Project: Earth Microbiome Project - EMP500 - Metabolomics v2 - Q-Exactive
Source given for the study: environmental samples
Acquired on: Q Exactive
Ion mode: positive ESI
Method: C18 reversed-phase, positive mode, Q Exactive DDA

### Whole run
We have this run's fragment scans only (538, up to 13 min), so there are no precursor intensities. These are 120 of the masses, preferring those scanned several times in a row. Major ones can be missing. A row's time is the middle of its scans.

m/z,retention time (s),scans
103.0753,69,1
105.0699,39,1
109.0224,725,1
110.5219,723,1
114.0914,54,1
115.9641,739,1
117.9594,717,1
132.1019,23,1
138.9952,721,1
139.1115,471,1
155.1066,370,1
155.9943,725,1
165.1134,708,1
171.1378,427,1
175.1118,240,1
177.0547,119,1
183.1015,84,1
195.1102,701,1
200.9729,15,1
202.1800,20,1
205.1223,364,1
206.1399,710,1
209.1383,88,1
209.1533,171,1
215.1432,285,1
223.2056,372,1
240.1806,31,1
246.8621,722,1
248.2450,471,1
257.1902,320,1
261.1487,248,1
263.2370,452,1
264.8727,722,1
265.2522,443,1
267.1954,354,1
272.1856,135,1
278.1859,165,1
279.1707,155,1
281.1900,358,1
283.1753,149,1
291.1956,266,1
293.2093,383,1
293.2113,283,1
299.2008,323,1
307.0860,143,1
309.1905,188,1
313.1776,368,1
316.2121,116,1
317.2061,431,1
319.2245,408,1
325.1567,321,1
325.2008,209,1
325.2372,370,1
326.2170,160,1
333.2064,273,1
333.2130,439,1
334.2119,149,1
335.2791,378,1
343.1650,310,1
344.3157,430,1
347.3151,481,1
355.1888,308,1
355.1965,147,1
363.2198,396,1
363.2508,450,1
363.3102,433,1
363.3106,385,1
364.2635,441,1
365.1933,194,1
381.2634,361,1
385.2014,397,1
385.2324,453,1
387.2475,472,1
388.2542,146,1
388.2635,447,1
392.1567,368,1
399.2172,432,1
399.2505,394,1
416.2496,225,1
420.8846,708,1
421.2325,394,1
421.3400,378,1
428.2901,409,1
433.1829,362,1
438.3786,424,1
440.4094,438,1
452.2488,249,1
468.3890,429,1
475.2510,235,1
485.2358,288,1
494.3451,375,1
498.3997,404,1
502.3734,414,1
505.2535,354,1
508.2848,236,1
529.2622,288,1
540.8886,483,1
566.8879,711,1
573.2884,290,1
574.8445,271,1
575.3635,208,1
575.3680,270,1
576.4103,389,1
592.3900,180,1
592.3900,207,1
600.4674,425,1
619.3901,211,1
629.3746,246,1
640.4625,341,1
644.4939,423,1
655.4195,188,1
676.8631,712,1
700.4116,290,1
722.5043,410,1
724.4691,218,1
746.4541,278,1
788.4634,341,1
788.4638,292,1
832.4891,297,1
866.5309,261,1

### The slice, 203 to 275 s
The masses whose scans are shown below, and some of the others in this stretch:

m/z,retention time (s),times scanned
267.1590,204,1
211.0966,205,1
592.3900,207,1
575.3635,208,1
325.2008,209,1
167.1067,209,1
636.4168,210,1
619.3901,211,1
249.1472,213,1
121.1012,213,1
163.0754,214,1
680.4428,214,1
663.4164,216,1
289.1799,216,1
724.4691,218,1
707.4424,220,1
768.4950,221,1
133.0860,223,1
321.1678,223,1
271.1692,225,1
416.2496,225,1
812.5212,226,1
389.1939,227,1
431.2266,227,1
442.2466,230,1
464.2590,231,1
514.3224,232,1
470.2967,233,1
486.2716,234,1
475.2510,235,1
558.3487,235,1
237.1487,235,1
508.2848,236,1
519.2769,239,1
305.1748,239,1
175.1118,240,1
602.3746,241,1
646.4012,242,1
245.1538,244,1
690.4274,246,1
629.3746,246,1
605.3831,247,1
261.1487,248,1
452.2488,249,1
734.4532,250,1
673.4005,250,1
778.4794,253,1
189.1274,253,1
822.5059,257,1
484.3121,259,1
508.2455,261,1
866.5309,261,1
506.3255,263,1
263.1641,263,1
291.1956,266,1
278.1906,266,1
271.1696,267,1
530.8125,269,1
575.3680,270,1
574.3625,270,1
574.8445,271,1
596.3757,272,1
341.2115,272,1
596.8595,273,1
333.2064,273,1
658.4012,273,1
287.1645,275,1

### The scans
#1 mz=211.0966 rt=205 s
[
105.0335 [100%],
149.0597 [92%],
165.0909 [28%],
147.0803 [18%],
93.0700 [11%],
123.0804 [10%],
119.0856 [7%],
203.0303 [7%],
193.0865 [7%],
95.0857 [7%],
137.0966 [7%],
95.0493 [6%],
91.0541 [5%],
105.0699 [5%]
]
[M+H]+ of C11H14O4; best candidate, uncertain: 2-(2-Hydroxyethoxy)ethyl benzoate, O=C(OCCOCCO)c1ccccc1. (p = 0.52).
Structure candidates for C11H14O4 [M+H]+, most likely first:
2-(2-Hydroxyethoxy)ethyl benzoate, O=C(OCCOCCO)c1ccccc1 0.52
something else 0.48
Peak formulas, by exact mass:
m/z 91.0541 C7H7+
m/z 93.0700 C7H9+
m/z 95.0493 C6H7O+
m/z 95.0857 C7H11+
m/z 105.0335 C7H5O+
m/z 105.0699 C8H9+
m/z 119.0856 C9H11+ loss of C2H4O4
m/z 123.0804 C8H11O+ loss of C3H4O3
m/z 137.0966 C9H13O+ loss of C2H2O3
m/z 147.0803 C10H11O+ loss of CH2O2 + H2O
m/z 149.0597 C9H9O2+ loss of C2H6O2
m/z 165.0909 C10H13O2+ loss of CH2O2
m/z 193.0865 C11H13O3+ loss of H2O

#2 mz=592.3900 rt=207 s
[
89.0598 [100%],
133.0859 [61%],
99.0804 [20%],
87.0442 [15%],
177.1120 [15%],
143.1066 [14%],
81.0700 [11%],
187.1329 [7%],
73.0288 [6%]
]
Ion C26H58NO13+, likely [M+NH4]+ of C26H54O13; structure open. (p = 0.99).
Peak formulas, by exact mass:
m/z 73.0288 C3H5O2+
m/z 81.0700 C6H9+
m/z 87.0442 C4H7O2+
m/z 89.0598 C4H9O2+
m/z 99.0804 C6H11O+
m/z 133.0859 C6H13O3+
m/z 143.1066 C8H15O2+
m/z 177.1120 C8H17O4+
m/z 187.1329 C10H19O3+

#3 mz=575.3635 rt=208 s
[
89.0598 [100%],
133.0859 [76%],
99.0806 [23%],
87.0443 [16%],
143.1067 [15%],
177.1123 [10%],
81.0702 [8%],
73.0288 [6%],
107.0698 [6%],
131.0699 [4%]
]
Appears at about the same time as scan 2, and the two masses fit one molecule, C26H54O13, as [M+NH4]+ there and [M+H]+ here. The ion is then C26H55O13+.
Structure candidates for C26H54O13 [M+H]+, most likely first:
CCC(CO)(COCCOCCOCCOCCOCCO)COCCOCCOCCOCCOCCO (in silico) 0.11
something else 0.89
Peak formulas, by exact mass:
m/z 73.0288 C3H5O2+
m/z 81.0702 C6H9+
m/z 87.0443 C4H7O2+
m/z 89.0598 C4H9O2+
m/z 99.0806 C6H11O+
m/z 107.0698 C4H11O3+
m/z 131.0699 C6H11O3+
m/z 133.0859 C6H13O3+
m/z 143.1067 C8H15O2+
m/z 177.1123 C8H17O4+

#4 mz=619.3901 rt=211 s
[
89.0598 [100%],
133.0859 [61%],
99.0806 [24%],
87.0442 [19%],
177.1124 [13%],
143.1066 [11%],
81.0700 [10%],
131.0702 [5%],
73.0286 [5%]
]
Best ion formula, uncertain: C28H59O14+. (p = 0.65).
Peak formulas, by exact mass:
m/z 73.0286 C3H5O2+
m/z 81.0700 C6H9+
m/z 87.0442 C4H7O2+
m/z 89.0598 C4H9O2+
m/z 99.0806 C6H11O+
m/z 131.0702 C6H11O3+
m/z 133.0859 C6H13O3+
m/z 143.1066 C8H15O2+
m/z 177.1124 C8H17O4+

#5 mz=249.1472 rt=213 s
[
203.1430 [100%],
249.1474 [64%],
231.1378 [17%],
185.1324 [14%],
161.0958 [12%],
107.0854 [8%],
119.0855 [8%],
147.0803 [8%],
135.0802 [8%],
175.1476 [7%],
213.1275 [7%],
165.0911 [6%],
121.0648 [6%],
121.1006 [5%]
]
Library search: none. No formula scored well. Mass differences fit H2O to 231.1378, CH2O2 + H2O to 185.1324. Small ions: 165.0911 C10H13O2+, 135.0802 C9H11O+, 121.0648 C8H9O+, 119.0855 C9H11+, 107.0854 C8H11+.

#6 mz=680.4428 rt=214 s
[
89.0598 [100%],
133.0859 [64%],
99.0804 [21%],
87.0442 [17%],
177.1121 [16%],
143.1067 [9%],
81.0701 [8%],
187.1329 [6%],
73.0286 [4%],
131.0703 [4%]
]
Tentatively OCCOCCOCCOCCOCCOCCOCCCCOCCOCCOCCOCCOCCOCCOCCO or a related isomer (C30H62O15, [M+NH4]+). (p = 0.52). Likely class: Organooxygen compounds.
Peak formulas, by exact mass:
m/z 73.0286 C3H5O2+
m/z 81.0701 C6H9+
m/z 87.0442 C4H7O2+
m/z 89.0598 C4H9O2+
m/z 99.0804 C6H11O+
m/z 131.0703 C6H11O3+
m/z 133.0859 C6H13O3+
m/z 143.1067 C8H15O2+
m/z 177.1121 C8H17O4+
m/z 187.1329 C10H19O3+

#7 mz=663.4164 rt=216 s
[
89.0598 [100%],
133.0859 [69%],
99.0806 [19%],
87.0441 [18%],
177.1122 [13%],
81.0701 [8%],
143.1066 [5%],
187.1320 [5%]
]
Appears at about the same time as scan 6, and together they fit one molecule, C30H62O15, as [M+NH4]+ there and [M+H]+ here. So this ion is probably C30H63O15+.
Peak formulas, by exact mass:
m/z 81.0701 C6H9+
m/z 87.0441 C4H7O2+
m/z 89.0598 C4H9O2+
m/z 99.0806 C6H11O+
m/z 133.0859 C6H13O3+
m/z 143.1066 C8H15O2+
m/z 177.1122 C8H17O4+
m/z 187.1320 C10H19O3+

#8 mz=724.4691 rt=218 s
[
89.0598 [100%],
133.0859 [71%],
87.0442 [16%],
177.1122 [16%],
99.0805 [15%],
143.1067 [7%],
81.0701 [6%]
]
Best ion formula, uncertain: C32H70NO16+. (p = 0.59).
Structure candidates for C32H66O16 [M+NH4]+, most likely first:
OCCOCCOCCOCCOCCOCCOCCOCCCCOCCOCCOCCOCCOCCOCCOCCO (in silico) 0.11
CCOCCOCCOCCOCCOCCOCCOCCOCCOCCOCCOCCOCCOCCOCCOCCO 0.04
something else 0.85
Peak formulas, by exact mass:
m/z 81.0701 C6H9+
m/z 87.0442 C4H7O2+
m/z 89.0598 C4H9O2+
m/z 99.0805 C6H11O+
m/z 133.0859 C6H13O3+
m/z 143.1067 C8H15O2+
m/z 177.1122 C8H17O4+

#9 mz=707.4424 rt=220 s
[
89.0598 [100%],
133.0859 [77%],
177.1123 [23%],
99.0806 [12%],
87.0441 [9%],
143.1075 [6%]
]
Best ion formula, uncertain: C32H67O16+. (p = 0.57).
Structure candidates for C32H66O16 [M+H]+, most likely first:
CCC(CO)(COCCOCCOCCOCCOCCOCCO)COCCOCCOCCOCCOCCOCCOCCO (in silico) 0.15
something else 0.85
Peak formulas, by exact mass:
m/z 87.0441 C4H7O2+
m/z 89.0598 C4H9O2+
m/z 99.0806 C6H11O+
m/z 133.0859 C6H13O3+
m/z 143.1075 C8H15O2+
m/z 177.1123 C8H17O4+

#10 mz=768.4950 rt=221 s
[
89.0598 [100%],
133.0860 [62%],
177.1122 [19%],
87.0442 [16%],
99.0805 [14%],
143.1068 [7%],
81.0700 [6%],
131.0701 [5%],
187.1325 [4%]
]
Ion C34H74NO17+, likely [M+NH4]+ of C34H70O17; structure open. (p = 0.92). Likely class: Organooxygen compounds.
Structure candidates for C34H70O17 [M+NH4]+, most likely first:
CCC(CO)(COCCOCCOCCOCCOCCOCCOCCO)COCCOCCOCCOCCOCCOCCOCCO (in silico) 0.07
CCC(COCCOCCOCCOCCO)(COCCOCCOCCOCCOCCO)COCCOCCOCCOCCOCCO (in silico) 0.04
something else 0.89
Peak formulas, by exact mass:
m/z 81.0700 C6H9+
m/z 87.0442 C4H7O2+
m/z 89.0598 C4H9O2+
m/z 99.0805 C6H11O+
m/z 131.0701 C6H11O3+
m/z 133.0860 C6H13O3+
m/z 143.1068 C8H15O2+
m/z 177.1122 C8H17O4+
m/z 187.1325 C10H19O3+

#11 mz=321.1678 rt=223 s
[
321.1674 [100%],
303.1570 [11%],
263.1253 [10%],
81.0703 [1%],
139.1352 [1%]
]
Ion C16H26NaO5+, likely [M+Na]+ of C16H26O5; structure open. (p = 0.94).
Peak formulas, by exact mass:
m/z 81.0703 C6H9+
m/z 263.1253 C13H20NaO4+ loss of C3H6O
m/z 303.1570 C16H24NaO4+ loss of H2O
m/z 321.1674 C16H26NaO5+ precursor

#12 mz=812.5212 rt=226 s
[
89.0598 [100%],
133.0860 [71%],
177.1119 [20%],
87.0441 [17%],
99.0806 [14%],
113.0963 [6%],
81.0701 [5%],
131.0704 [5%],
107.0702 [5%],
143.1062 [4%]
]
Ion C36H78NO18+, likely [M+NH4]+ of C36H74O18; structure open. (p = 0.91). Likely class: Organooxygen compounds.
Peak formulas, by exact mass:
m/z 81.0701 C6H9+
m/z 87.0441 C4H7O2+
m/z 89.0598 C4H9O2+
m/z 99.0806 C6H11O+
m/z 107.0702 C4H11O3+
m/z 113.0963 C7H13O+
m/z 131.0704 C6H11O3+
m/z 133.0860 C6H13O3+
m/z 143.1062 C8H15O2+
m/z 177.1119 C8H17O4+

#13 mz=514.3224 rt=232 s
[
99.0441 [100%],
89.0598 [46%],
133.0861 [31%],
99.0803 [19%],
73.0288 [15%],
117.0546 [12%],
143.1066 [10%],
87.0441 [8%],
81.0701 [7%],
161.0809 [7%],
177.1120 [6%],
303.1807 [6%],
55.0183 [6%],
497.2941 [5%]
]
Ion C23H48NO11+, likely [M+NH4]+ of C23H44O11; structure open. (p = 0.94).
Peak formulas, by exact mass:
m/z 55.0183 C3H3O+
m/z 73.0288 C3H5O2+
m/z 81.0701 C6H9+
m/z 87.0441 C4H7O2+
m/z 89.0598 C4H9O2+
m/z 99.0441 C5H7O2+
m/z 99.0803 C6H11O+
m/z 117.0546 C5H9O3+
m/z 133.0861 C6H13O3+
m/z 143.1066 C8H15O2+
m/z 161.0809 C7H13O4+
m/z 177.1120 C8H17O4+
m/z 497.2941 C23H45O11+ loss of NH3

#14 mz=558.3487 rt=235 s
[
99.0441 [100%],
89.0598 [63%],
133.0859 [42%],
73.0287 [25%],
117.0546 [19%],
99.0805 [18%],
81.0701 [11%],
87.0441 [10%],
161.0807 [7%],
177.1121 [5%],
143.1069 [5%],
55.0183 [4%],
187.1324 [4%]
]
Ion C25H52NO12+, likely [M+NH4]+ of C25H48O12; structure open. (p = 0.96).
Peak formulas, by exact mass:
m/z 55.0183 C3H3O+
m/z 73.0287 C3H5O2+
m/z 81.0701 C6H9+
m/z 87.0441 C4H7O2+
m/z 89.0598 C4H9O2+
m/z 99.0441 C5H7O2+
m/z 99.0805 C6H11O+
m/z 117.0546 C5H9O3+
m/z 133.0859 C6H13O3+
m/z 143.1069 C8H15O2+
m/z 161.0807 C7H13O4+
m/z 177.1121 C8H17O4+
m/z 187.1324 C10H19O3+

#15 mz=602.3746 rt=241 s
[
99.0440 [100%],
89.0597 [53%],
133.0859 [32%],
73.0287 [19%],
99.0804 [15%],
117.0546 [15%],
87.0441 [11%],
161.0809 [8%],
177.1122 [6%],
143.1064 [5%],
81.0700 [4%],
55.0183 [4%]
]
Ion C27H56NO13+, likely [M+NH4]+ of C27H52O13; structure open. (p = 0.97).
Peak formulas, by exact mass:
m/z 55.0183 C3H3O+
m/z 73.0287 C3H5O2+
m/z 81.0700 C6H9+
m/z 87.0441 C4H7O2+
m/z 89.0597 C4H9O2+
m/z 99.0440 C5H7O2+
m/z 99.0804 C6H11O+
m/z 117.0546 C5H9O3+
m/z 133.0859 C6H13O3+
m/z 143.1064 C8H15O2+
m/z 161.0809 C7H13O4+
m/z 177.1122 C8H17O4+

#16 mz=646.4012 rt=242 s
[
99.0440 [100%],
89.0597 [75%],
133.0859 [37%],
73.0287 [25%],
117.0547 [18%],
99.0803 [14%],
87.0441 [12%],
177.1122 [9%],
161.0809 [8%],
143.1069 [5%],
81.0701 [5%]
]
Ion C29H60NO14+, likely [M+NH4]+ of C29H56O14; structure open. (p = 0.97). Likely class: Carboxylic acids and derivatives.
Structure candidates for C29H56O14 [M+NH4]+, most likely first:
C#CCOCCOCCOCCOCCOCCOCCOCCOCCOCCOCCOCCOCCOCCO 0.21
something else 0.79
Peak formulas, by exact mass:
m/z 73.0287 C3H5O2+
m/z 81.0701 C6H9+
m/z 87.0441 C4H7O2+
m/z 89.0597 C4H9O2+
m/z 99.0440 C5H7O2+
m/z 99.0803 C6H11O+
m/z 117.0547 C5H9O3+
m/z 133.0859 C6H13O3+
m/z 143.1069 C8H15O2+
m/z 161.0809 C7H13O4+
m/z 177.1122 C8H17O4+

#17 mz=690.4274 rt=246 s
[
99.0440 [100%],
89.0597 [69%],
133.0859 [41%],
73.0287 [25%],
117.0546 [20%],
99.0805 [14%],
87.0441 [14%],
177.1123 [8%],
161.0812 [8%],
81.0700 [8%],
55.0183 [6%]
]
Ion C31H64NO15+, likely [M+NH4]+ of C31H60O15; structure open. (p = 0.97). Likely class: Organooxygen compounds.
Structure candidates for C31H60O15 [M+NH4]+, most likely first:
C#CCOCCOCCOCCOCCOCCOCCOCCOCCOCCOCCOCCOCCOCCOCCO 0.19
C=CC(=O)OCCOCCOCCOCCOCCOCCOCCOCCOCCOCCOCCOCCOCCOCC 0.06
something else 0.75
Peak formulas, by exact mass:
m/z 55.0183 C3H3O+
m/z 73.0287 C3H5O2+
m/z 81.0700 C6H9+
m/z 87.0441 C4H7O2+
m/z 89.0597 C4H9O2+
m/z 99.0440 C5H7O2+
m/z 99.0805 C6H11O+
m/z 117.0546 C5H9O3+
m/z 133.0859 C6H13O3+
m/z 161.0812 C7H13O4+
m/z 177.1123 C8H17O4+

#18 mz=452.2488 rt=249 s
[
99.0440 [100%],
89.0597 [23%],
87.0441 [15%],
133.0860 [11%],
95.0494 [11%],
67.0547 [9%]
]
Formula C20H34O10 ([M+NH4]+), rings plus double bonds: 4. No structure assigned.
Peak formulas, by exact mass:
m/z 67.0547 C5H7+
m/z 87.0441 C4H7O2+
m/z 89.0597 C4H9O2+
m/z 95.0494 C6H7O+
m/z 99.0440 C5H7O2+
m/z 133.0860 C6H13O3+

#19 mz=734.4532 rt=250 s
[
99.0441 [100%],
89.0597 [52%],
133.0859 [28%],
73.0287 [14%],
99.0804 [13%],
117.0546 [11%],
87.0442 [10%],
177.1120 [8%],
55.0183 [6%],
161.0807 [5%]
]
Ion C33H68NO16+, likely [M+NH4]+ of C33H64O16; structure open. (p = 0.95).
Peak formulas, by exact mass:
m/z 55.0183 C3H3O+
m/z 73.0287 C3H5O2+
m/z 87.0442 C4H7O2+
m/z 89.0597 C4H9O2+
m/z 99.0441 C5H7O2+
m/z 99.0804 C6H11O+
m/z 117.0546 C5H9O3+
m/z 133.0859 C6H13O3+
m/z 161.0807 C7H13O4+
m/z 177.1120 C8H17O4+

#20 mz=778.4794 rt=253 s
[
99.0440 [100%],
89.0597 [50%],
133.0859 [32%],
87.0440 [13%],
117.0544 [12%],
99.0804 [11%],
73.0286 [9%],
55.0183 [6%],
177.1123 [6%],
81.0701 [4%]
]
Ion C35H72NO17+, likely [M+NH4]+ of C35H68O17; structure open. (p = 0.98).
Structure candidates for C35H68O17 [M+NH4]+, most likely first:
C#CCOCCOCCOCCOCCOCCOCCOCCOCCOCCOCCOCCOCCOCCOCCOCCOCCO 0.16
something else 0.84
Peak formulas, by exact mass:
m/z 55.0183 C3H3O+
m/z 73.0286 C3H5O2+
m/z 81.0701 C6H9+
m/z 87.0440 C4H7O2+
m/z 89.0597 C4H9O2+
m/z 99.0440 C5H7O2+
m/z 99.0804 C6H11O+
m/z 117.0544 C5H9O3+
m/z 133.0859 C6H13O3+
m/z 177.1123 C8H17O4+

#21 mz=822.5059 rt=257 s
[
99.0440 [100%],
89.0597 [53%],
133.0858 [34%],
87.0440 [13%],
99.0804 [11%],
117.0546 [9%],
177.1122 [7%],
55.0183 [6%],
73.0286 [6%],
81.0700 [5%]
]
Ion C37H76NO18+, likely [M+NH4]+ of C37H72O18; structure open. (p = 0.90).
Peak formulas, by exact mass:
m/z 55.0183 C3H3O+
m/z 73.0286 C3H5O2+
m/z 81.0700 C6H9+
m/z 87.0440 C4H7O2+
m/z 89.0597 C4H9O2+
m/z 99.0440 C5H7O2+
m/z 99.0804 C6H11O+
m/z 117.0546 C5H9O3+
m/z 133.0858 C6H13O3+
m/z 177.1122 C8H17O4+

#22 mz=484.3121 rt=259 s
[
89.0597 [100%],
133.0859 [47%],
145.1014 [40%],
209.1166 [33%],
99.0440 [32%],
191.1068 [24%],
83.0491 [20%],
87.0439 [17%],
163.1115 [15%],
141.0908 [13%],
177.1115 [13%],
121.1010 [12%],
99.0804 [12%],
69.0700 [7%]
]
Ion C22H46NO10+, likely [M+NH4]+ of C22H42O10; structure open. (p = 0.76).
Peak formulas, by exact mass:
m/z 69.0700 C5H9+
m/z 83.0491 C5H7O+
m/z 87.0439 C4H7O2+
m/z 89.0597 C4H9O2+
m/z 99.0440 C5H7O2+
m/z 99.0804 C6H11O+
m/z 121.1010 C9H13+
m/z 133.0859 C6H13O3+
m/z 141.0908 C8H13O2+
m/z 145.1014 C11H13+
m/z 163.1115 C11H15O+
m/z 177.1115 C8H17O4+
m/z 191.1068 C12H15O2+
m/z 209.1166 C12H17O3+

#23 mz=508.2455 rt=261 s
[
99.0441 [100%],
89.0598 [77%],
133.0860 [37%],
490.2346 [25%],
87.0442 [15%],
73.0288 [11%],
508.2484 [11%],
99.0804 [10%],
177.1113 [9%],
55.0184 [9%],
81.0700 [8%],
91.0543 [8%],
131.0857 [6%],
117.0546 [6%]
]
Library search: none. Formula candidates: C26H39NO7P+ 0.87. The first would be C26H38NO7P as [M+H]+. Under C26H39NO7P+: assigned product ions: 490.2346 C26H37NO6P+, 131.0857 C10H11+, 117.0546 C5H9O3+, 99.0804 C6H11O+, 99.0441 C5H7O2+, 91.0543 C7H7+, 87.0442 C4H7O2+, 81.0700 C6H9+, 73.0288 C3H5O2+, 55.0184 C3H3O+. Mass differences fit H2O to 490.2346.

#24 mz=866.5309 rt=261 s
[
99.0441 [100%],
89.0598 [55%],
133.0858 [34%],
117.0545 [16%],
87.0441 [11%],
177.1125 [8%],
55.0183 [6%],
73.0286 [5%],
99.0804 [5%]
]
Ion C39H80NO19+, likely [M+NH4]+ of C39H76O19; structure open. (p = 0.83).
Peak formulas, by exact mass:
m/z 55.0183 C3H3O+
m/z 73.0286 C3H5O2+
m/z 87.0441 C4H7O2+
m/z 89.0598 C4H9O2+
m/z 99.0441 C5H7O2+
m/z 99.0804 C6H11O+
m/z 117.0545 C5H9O3+
m/z 133.0858 C6H13O3+
m/z 177.1125 C8H17O4+

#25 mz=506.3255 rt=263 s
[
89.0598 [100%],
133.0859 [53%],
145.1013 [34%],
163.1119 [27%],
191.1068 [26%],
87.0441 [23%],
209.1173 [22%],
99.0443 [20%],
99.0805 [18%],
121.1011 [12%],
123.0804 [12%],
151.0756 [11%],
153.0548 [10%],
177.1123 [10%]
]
Best ion formula, uncertain: C32H44NO4+. This scan alone may not settle the call. (p = 0.67).
Peak formulas, by exact mass:
m/z 87.0441 C4H7O2+
m/z 99.0443 C5H7O2+
m/z 99.0805 C6H11O+
m/z 121.1011 C9H13+
m/z 123.0804 C8H11O+
m/z 145.1013 C11H13+
m/z 151.0756 C9H11O2+
m/z 153.0548 C8H9O3+
m/z 163.1119 C11H15O+
m/z 191.1068 C12H15O2+
m/z 209.1173 C12H17O3+

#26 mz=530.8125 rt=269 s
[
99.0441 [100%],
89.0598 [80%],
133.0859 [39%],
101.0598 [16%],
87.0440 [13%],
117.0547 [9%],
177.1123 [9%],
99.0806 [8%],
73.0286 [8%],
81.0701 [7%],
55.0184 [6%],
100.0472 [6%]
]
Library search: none. No formula scored well. Small ions: 133.0859 C6H13O3+, 117.0547 C5H9O3+, 101.0598 C5H9O2+, 99.0806 C6H11O+, 99.0441 C5H7O2+, 89.0598 C4H9O2+, 87.0440 C4H7O2+, 81.0701 C6H9+, 73.0286 C3H5O2+. Often a marker: 133.0859 (polyethylene glycol unit), 89.0598 (polyethylene glycol unit); isomers are possible.

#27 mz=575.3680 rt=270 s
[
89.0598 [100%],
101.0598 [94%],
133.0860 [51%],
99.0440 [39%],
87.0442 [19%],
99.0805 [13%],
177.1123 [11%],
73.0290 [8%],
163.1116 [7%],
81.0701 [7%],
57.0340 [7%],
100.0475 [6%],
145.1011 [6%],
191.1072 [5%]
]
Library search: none. Formula candidates: C32H51N2O7+ 0.20. Small ions: 163.1116 C11H15O+, 145.1011 C11H13+, 133.0860 C6H13O3+, 101.0598 C5H9O2+, 99.0805 C6H11O+, 99.0440 C5H7O2+, 89.0598 C4H9O2+, 87.0442 C4H7O2+, 81.0701 C6H9+, 73.0290 C3H5O2+, 57.0340 C3H5O+. Often a marker: 133.0860 (polyethylene glycol unit), 89.0598 (polyethylene glycol unit); isomers are possible.

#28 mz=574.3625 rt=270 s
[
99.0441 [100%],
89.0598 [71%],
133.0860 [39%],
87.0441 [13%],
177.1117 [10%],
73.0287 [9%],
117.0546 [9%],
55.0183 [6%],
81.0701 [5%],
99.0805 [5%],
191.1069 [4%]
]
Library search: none. No formula scored well. Small ions: 133.0860 C6H13O3+, 117.0546 C5H9O3+, 99.0441 C5H7O2+, 89.0598 C4H9O2+, 87.0441 C4H7O2+, 81.0701 C6H9+, 73.0287 C3H5O2+, 55.0183 C3H3O+. Often a marker: 133.0860 (polyethylene glycol unit), 89.0598 (polyethylene glycol unit); isomers are possible.

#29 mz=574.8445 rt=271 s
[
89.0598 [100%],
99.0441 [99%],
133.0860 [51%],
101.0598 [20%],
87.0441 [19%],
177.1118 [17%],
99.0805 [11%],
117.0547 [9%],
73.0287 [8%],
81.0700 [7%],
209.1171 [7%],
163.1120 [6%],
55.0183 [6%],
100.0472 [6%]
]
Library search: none. No formula scored well. Small ions: 163.1120 C11H15O+, 133.0860 C6H13O3+, 117.0547 C5H9O3+, 101.0598 C5H9O2+, 99.0805 C6H11O+, 99.0441 C5H7O2+, 89.0598 C4H9O2+, 87.0441 C4H7O2+, 81.0700 C6H9+, 73.0287 C3H5O2+, 55.0183 C3H3O+. Often a marker: 133.0860 (polyethylene glycol unit), 89.0598 (polyethylene glycol unit); isomers are possible.

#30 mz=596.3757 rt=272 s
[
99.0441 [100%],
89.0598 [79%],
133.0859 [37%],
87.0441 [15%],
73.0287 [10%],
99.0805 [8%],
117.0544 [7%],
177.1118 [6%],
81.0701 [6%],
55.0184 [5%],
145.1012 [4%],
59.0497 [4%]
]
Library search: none. No formula scored well. Small ions: 133.0859 C6H13O3+, 117.0544 C5H9O3+, 99.0805 C6H11O+, 99.0441 C5H7O2+, 89.0598 C4H9O2+, 87.0441 C4H7O2+, 81.0701 C6H9+, 73.0287 C3H5O2+. Often a marker: 133.0859 (polyethylene glycol unit), 89.0598 (polyethylene glycol unit); isomers are possible.

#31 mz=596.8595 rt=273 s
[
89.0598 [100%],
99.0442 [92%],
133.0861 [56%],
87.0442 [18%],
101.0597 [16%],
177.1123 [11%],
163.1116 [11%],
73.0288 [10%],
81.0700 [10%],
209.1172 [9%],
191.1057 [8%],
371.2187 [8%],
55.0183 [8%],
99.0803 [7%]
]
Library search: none. No formula scored well. Small ions: 163.1116 C11H15O+, 133.0861 C6H13O3+, 101.0597 C5H9O2+, 99.0803 C6H11O+, 99.0442 C5H7O2+, 89.0598 C4H9O2+, 87.0442 C4H7O2+, 81.0700 C6H9+, 73.0288 C3H5O2+, 55.0183 C3H3O+. Often a marker: 133.0861 (polyethylene glycol unit), 89.0598 (polyethylene glycol unit); isomers are possible.

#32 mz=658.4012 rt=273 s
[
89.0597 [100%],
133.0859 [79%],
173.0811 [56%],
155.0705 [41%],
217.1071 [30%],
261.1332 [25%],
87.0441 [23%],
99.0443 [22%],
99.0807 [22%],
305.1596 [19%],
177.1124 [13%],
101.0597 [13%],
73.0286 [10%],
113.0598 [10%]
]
Formula C30H56O14 ([M+NH4]+), rings plus double bonds: 3. No structure assigned.
Peak formulas, by exact mass:
m/z 73.0286 C3H5O2+
m/z 87.0441 C4H7O2+
m/z 89.0597 C4H9O2+
m/z 99.0443 C5H7O2+
m/z 99.0807 C6H11O+
m/z 101.0597 C5H9O2+
m/z 113.0598 C6H9O2+
m/z 133.0859 C6H13O3+
m/z 155.0705 C8H11O3+
m/z 173.0811 C8H13O4+
m/z 177.1124 C8H17O4+
m/z 217.1071 C10H17O5+
m/z 261.1332 C12H21O6+
m/z 305.1596 C14H25O7+

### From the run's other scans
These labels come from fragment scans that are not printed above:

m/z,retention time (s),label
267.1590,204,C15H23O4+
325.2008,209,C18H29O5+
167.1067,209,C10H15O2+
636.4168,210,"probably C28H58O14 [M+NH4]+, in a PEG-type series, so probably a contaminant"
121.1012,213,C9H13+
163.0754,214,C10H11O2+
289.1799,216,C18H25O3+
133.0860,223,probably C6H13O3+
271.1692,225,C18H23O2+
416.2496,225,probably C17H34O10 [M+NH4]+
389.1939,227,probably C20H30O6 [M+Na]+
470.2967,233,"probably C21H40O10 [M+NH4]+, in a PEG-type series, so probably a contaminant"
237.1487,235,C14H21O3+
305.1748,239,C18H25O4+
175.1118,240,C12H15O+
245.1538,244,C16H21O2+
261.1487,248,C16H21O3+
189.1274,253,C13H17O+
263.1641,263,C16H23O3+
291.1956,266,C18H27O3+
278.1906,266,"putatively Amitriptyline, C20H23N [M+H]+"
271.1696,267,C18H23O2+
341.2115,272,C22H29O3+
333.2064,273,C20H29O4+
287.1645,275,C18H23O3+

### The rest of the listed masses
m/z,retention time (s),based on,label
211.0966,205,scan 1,"tentatively 2-(2-Hydroxyethoxy)ethyl benzoate, C11H14O4 [M+H]+, usually a lab contaminant"
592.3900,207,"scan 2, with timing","probably [M+NH4]+ of the molecule that gives 575.3635 (C26H54O13), in a PEG-type series, so probably a contaminant"
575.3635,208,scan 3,"probably C26H54O13 [M+H]+, in a PEG-type series, so probably a contaminant"
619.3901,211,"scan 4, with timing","probably [M+H]+ of the molecule that gives 636.4168 (C28H58O14), in a PEG-type series, so probably a contaminant"
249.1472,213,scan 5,not assigned
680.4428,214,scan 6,"tentatively OCCOCCOCCOCCOCCOCCOCCCCOCCOCCOCCOCCOCCOCCOCCO or an isomer, C30H62O15 [M+NH4]+, usually a lab contaminant"
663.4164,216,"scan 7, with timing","probably [M+H]+ of the molecule that gives 680.4428 (C30H62O15), usually a lab contaminant"
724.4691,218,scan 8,"tentatively C32H70NO16+, in a PEG-type series, so probably a contaminant"
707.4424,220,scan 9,"tentatively C32H67O16+, in a PEG-type series, so probably a contaminant"
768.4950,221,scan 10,"probably C34H70O17 [M+NH4]+, in a PEG-type series, so probably a contaminant"
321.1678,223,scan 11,probably C16H26O5 [M+Na]+
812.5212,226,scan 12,"probably C36H74O18 [M+NH4]+, in a PEG-type series, so probably a contaminant"
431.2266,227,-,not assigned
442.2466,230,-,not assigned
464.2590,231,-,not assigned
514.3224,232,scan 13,"probably C23H44O11 [M+NH4]+, in a PEG-type series, so probably a contaminant"
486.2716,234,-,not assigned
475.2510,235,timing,"probably [M+Na]+ of the molecule that gives 470.2967 (C21H40O10), in a PEG-type series, so probably a contaminant"
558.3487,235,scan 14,"probably C25H48O12 [M+NH4]+, in a PEG-type series, so probably a contaminant"
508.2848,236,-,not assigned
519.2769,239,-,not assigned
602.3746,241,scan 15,"probably C27H52O13 [M+NH4]+, in a PEG-type series, so probably a contaminant"
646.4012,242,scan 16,"probably C29H56O14 [M+NH4]+, in a PEG-type series, so probably a contaminant"
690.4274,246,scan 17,"probably C31H60O15 [M+NH4]+, in a PEG-type series, so probably a contaminant"
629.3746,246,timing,"probably [M+H]+ of the molecule that gives 646.4012 (C29H56O14), in a PEG-type series, so probably a contaminant"
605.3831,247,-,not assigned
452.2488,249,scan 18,probably C20H34O10 [M+NH4]+
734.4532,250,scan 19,"probably C33H64O16 [M+NH4]+, in a PEG-type series, so probably a contaminant"
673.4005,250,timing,"probably [M+H]+ of the molecule that gives 690.4274 (C31H60O15), in a PEG-type series, so probably a contaminant"
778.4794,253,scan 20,"probably C35H68O17 [M+NH4]+, in a PEG-type series, so probably a contaminant"
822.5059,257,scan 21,"probably C37H72O18 [M+NH4]+, in a PEG-type series, so probably a contaminant"
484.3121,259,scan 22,probably C22H42O10 [M+NH4]+
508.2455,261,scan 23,not assigned
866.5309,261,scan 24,"probably C39H76O19 [M+NH4]+, in a PEG-type series, so probably a contaminant"
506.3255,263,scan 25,tentatively C32H44NO4+
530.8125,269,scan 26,not assigned
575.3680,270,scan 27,not assigned
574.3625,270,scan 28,not assigned
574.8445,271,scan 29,not assigned
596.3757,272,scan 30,not assigned
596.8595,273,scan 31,not assigned
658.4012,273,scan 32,probably C30H56O14 [M+NH4]+

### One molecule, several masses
- At 208 s, 2 masses probably come from one molecule, C26H54O13, in a PEG-type series, so probably a contaminant: 575.3635 [M+H]+ and 592.3900 [M+NH4]+.
- At 210 s, 2 masses probably come from one molecule, C28H58O14, in a PEG-type series, so probably a contaminant: 636.4168 [M+NH4]+ and 619.3901 [M+H]+.
- At 214 s, 2 masses probably come from one molecule, tentatively OCCOCCOCCOCCOCCOCCOCCCCOCCOCCOCCOCCOCCOCCOCCO or an isomer (C30H62O15), usually a lab contaminant: 680.4428 [M+NH4]+ and 663.4164 [M+H]+.
- At 233 s, 2 masses probably come from one molecule, C21H40O10, in a PEG-type series, so probably a contaminant: 470.2967 [M+NH4]+ and 475.2510 [M+Na]+.
- At 242 s, 2 masses probably come from one molecule, C29H56O14, in a PEG-type series, so probably a contaminant: 646.4012 [M+NH4]+ and 629.3746 [M+H]+.
- At 246 s, 2 masses probably come from one molecule, C31H60O15, in a PEG-type series, so probably a contaminant: 690.4274 [M+NH4]+ and 673.4005 [M+H]+.